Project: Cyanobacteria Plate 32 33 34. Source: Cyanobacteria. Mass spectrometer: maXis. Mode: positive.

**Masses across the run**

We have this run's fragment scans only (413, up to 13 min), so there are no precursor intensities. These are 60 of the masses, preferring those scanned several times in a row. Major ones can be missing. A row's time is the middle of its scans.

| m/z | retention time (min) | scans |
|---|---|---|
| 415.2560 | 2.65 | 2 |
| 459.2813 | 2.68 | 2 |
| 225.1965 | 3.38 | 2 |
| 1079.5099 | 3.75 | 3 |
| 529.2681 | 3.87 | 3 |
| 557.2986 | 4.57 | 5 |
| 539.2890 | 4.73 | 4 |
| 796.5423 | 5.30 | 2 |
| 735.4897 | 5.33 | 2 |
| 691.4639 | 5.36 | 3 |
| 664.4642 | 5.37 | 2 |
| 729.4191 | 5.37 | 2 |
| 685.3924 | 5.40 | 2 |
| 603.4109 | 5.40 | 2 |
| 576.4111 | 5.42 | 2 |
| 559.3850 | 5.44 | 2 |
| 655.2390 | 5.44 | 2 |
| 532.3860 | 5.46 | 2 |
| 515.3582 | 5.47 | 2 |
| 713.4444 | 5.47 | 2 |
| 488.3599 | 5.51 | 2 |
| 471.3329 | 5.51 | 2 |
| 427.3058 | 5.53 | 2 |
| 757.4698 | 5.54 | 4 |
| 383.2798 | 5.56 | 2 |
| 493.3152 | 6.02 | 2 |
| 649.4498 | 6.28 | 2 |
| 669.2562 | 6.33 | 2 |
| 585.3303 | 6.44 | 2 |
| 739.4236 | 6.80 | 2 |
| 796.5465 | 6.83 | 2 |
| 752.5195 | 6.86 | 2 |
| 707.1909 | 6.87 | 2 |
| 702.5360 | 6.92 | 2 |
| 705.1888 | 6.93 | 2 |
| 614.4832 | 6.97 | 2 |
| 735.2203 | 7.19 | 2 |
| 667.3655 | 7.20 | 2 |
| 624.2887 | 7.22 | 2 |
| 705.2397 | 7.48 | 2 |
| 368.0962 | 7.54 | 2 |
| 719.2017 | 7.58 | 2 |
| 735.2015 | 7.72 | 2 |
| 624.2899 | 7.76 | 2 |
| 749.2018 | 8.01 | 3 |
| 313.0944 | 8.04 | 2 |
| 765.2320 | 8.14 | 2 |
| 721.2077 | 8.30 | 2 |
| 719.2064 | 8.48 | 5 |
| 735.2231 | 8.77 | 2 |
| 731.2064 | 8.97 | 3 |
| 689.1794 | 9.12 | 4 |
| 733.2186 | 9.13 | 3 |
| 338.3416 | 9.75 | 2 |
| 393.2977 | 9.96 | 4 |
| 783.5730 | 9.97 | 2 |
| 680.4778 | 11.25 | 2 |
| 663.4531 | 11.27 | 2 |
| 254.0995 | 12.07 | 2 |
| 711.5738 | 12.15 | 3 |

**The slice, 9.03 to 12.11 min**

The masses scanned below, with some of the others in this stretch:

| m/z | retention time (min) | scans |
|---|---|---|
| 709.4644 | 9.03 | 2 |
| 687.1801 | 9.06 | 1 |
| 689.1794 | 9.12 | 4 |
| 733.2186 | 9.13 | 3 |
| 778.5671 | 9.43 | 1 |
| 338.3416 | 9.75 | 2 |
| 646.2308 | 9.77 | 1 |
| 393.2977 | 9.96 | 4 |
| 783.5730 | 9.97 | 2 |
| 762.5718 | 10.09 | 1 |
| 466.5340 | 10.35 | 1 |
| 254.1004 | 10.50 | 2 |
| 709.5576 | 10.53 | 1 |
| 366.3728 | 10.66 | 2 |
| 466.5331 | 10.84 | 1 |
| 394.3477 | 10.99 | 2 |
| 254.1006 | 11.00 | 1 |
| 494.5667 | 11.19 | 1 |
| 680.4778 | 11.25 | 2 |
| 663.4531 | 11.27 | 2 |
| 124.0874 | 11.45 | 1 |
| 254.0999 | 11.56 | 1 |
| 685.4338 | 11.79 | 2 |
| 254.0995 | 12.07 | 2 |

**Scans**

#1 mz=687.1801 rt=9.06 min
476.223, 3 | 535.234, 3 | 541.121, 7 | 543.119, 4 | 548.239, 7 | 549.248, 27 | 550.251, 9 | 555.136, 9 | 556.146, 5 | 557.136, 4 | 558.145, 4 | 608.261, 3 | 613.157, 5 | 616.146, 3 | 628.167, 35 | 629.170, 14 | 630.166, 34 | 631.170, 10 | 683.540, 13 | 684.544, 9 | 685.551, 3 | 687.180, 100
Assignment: Neutral losses: C5H8O4 to 555.136, C6H10O4 to 541.121.

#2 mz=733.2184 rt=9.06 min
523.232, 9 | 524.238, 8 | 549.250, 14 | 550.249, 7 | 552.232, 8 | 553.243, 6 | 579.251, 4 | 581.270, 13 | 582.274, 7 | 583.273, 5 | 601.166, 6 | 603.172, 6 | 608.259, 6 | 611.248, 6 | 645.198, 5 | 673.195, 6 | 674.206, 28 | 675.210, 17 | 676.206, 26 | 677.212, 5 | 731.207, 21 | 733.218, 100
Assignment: Neutral losses: C2H4O2 to 673.195.

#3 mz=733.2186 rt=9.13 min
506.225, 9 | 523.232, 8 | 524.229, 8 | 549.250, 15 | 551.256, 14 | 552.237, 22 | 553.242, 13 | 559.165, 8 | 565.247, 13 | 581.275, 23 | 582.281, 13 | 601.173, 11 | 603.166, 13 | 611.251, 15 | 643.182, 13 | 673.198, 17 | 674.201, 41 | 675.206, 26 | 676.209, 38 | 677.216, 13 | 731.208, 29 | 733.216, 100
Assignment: Neutral losses: C2H4O2 to 673.198, C5H8O4 to 601.173.

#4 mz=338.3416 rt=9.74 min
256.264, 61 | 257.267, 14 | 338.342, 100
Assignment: [M+H]+ of C22H43NO; probably N-cyclohexylhexadecanamide, CCCCCCCCCCCCCCCC(=O)NC1CCCCC1 or a near isomer. Confidence 0.75. Likely class: Fatty Acyls.
Peak assignments: 256.264: C16H34NO+ loss of C6H10; 338.342: C22H44NO+ (precursor)

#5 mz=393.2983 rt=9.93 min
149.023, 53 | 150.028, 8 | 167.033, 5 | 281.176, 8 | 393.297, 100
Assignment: Likely formula C22H42O4 ([M+Na]+, ion C22H42NaO4+).

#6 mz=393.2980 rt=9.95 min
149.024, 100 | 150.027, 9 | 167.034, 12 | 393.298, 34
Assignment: Likely formula C22H42O4 ([M+Na]+, ion C22H42NaO4+).

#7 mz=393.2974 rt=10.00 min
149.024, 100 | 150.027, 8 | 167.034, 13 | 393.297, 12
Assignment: Likely formula C22H42O4 ([M+Na]+, ion C22H42NaO4+).

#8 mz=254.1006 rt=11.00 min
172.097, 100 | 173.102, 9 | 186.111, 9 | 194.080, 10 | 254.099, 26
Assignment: Likely formula C10H17NO5 ([M+Na]+, ion C10H17NNaO5+). Confidence 0.91. Likely class: Carboxylic acids and derivatives.
Peak assignments: 172.097: C8H14NO3+ loss of C2H3NaO2; 194.080: C10H12NO3+; 254.099: C10H17NNaO5+ (precursor)
Structure candidates for C10H17NO5 [M+Na]+, most likely first: 42% 2-[acetyl(2-acetyloxyethyl)amino]ethyl acetate, CC(=O)OCCN(CCOC(C)=O)C(C)=O; 4% (2-acetamido-3-acetyloxybutyl) acetate, CC(=O)NC(COC(C)=O)C(C)OC(C)=O; 3% CC(=O)OCC(COC(C)=O)N(C)C(C)=O (in silico); 51% something else

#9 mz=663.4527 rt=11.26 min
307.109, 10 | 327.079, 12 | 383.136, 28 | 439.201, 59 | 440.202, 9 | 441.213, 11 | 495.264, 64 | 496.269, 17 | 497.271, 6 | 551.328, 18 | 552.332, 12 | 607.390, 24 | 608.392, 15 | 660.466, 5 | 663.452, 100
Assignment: Putatively Tris(2,4-di-tert-butylphenyl)phosphate (C42H63O4P, [M+H]+): CC(C)(C)c1ccc(OP(=O)(Oc2ccc(C(C)(C)C)cc2C(C)(C)C)Oc2ccc(C(C)(C)C)cc2C(C)(C)C)c(C(C)(C)C)c1. Class: Organic acids and derivatives > Organic phosphoric acids and derivatives.
Peak assignments: 439.201: C26H32O4P+; 495.264: C30H40O4P+ loss of C12H24; 551.328: C34H48O4P+ loss of C8H16; 552.332: C34H49O4P+•; 607.390: C38H56O4P+ loss of C4H8; 663.452: C42H64O4P+ (precursor)

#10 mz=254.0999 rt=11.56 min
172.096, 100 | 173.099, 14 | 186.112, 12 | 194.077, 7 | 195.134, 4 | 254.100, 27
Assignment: Likely formula C10H17NO5 ([M+Na]+, ion C10H17NNaO5+). Confidence 0.91.
Peak assignments: 172.096: C8H14NO3+ loss of C2H3NaO2; 186.112: C9H16NO3+ loss of CHNaO2; 254.100: C10H17NNaO5+ (precursor)
Structure candidates for C10H17NO5 [M+Na]+, most likely first: 42% 2-[acetyl(2-acetyloxyethyl)amino]ethyl acetate, CC(=O)OCCN(CCOC(C)=O)C(C)=O; 4% (2-acetamido-3-acetyloxybutyl) acetate, CC(=O)NC(COC(C)=O)C(C)OC(C)=O; 3% CC(=O)OCC(COC(C)=O)N(C)C(C)=O (in silico); 51% something else

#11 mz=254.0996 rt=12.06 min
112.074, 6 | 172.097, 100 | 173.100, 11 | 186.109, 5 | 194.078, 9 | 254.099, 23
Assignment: Likely formula C10H17NO5 ([M+Na]+, ion C10H17NNaO5+). Confidence 0.91. Likely class: Carboxylic acids and derivatives.
Peak assignments: 112.074: C4H11NNaO+ loss of C6H6O4; 172.097: C8H14NO3+ loss of C2H3NaO2; 194.078: C8H13NNaO3+ loss of C2H4O2; 254.099: C10H17NNaO5+ (precursor)
Structure candidates for C10H17NO5 [M+Na]+, most likely first: 42% 2-[acetyl(2-acetyloxyethyl)amino]ethyl acetate, CC(=O)OCCN(CCOC(C)=O)C(C)=O; 4% (2-acetamido-3-acetyloxybutyl) acetate, CC(=O)NC(COC(C)=O)C(C)OC(C)=O; 3% CC(=O)OCC(COC(C)=O)N(C)C(C)=O (in silico); 51% something else

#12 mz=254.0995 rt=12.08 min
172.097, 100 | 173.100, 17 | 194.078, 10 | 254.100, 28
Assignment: Likely formula C10H17NO5 ([M+Na]+, ion C10H17NNaO5+). Confidence 0.91. Likely class: Carboxylic acids and derivatives.
Peak assignments: 172.097: C8H14NO3+ loss of C2H3NaO2; 194.078: C8H13NNaO3+ loss of C2H4O2; 254.100: C10H17NNaO5+ (precursor)
Structure candidates for C10H17NO5 [M+Na]+, most likely first: 42% 2-[acetyl(2-acetyloxyethyl)amino]ethyl acetate, CC(=O)OCCN(CCOC(C)=O)C(C)=O; 4% (2-acetamido-3-acetyloxybutyl) acetate, CC(=O)NC(COC(C)=O)C(C)OC(C)=O; 3% CC(=O)OCC(COC(C)=O)N(C)C(C)=O (in silico); 51% something else

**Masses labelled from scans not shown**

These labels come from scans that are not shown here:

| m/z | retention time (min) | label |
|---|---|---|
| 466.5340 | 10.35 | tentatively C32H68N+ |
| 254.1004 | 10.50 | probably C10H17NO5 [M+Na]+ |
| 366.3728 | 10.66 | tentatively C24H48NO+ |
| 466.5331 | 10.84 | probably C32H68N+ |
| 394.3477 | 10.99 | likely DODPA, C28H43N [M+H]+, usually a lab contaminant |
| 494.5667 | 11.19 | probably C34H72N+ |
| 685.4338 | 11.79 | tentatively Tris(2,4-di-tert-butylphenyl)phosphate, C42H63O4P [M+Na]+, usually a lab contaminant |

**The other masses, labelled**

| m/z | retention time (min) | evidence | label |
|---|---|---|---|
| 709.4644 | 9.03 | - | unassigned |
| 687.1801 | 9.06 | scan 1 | unassigned |
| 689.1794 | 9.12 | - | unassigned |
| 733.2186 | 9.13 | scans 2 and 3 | unassigned |
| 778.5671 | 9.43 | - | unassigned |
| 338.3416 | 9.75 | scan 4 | likely N-cyclohexylhexadecanamide or an isomer, C22H43NO [M+H]+, usually a lab contaminant |
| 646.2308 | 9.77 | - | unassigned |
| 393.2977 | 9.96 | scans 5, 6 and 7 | probably C22H42O4 [M+Na]+ |
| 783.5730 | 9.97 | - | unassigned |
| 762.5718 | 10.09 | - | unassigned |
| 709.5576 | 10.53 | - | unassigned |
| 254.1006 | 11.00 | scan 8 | probably C10H17NO5 [M+Na]+ |
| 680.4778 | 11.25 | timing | probably [M+NH4]+ of the molecule that gives 663.4531 (putatively Tris(2,4-di-tert-butylphenyl)phosphate), usually a lab contaminant |
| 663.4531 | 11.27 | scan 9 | putatively Tris(2,4-di-tert-butylphenyl)phosphate, C42H63O4P [M+H]+, usually a lab contaminant |
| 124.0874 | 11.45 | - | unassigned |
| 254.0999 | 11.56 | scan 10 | probably C10H17NO5 [M+Na]+ |
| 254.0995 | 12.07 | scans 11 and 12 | probably C10H17NO5 [M+Na]+ |

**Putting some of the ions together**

- At 11.27 min, 2 masses probably come from one molecule, putatively Tris(2,4-di-tert-butylphenyl)phosphate (C42H63O4P), usually a lab contaminant: 663.4531 [M+H]+ and 680.4778 [M+NH4]+.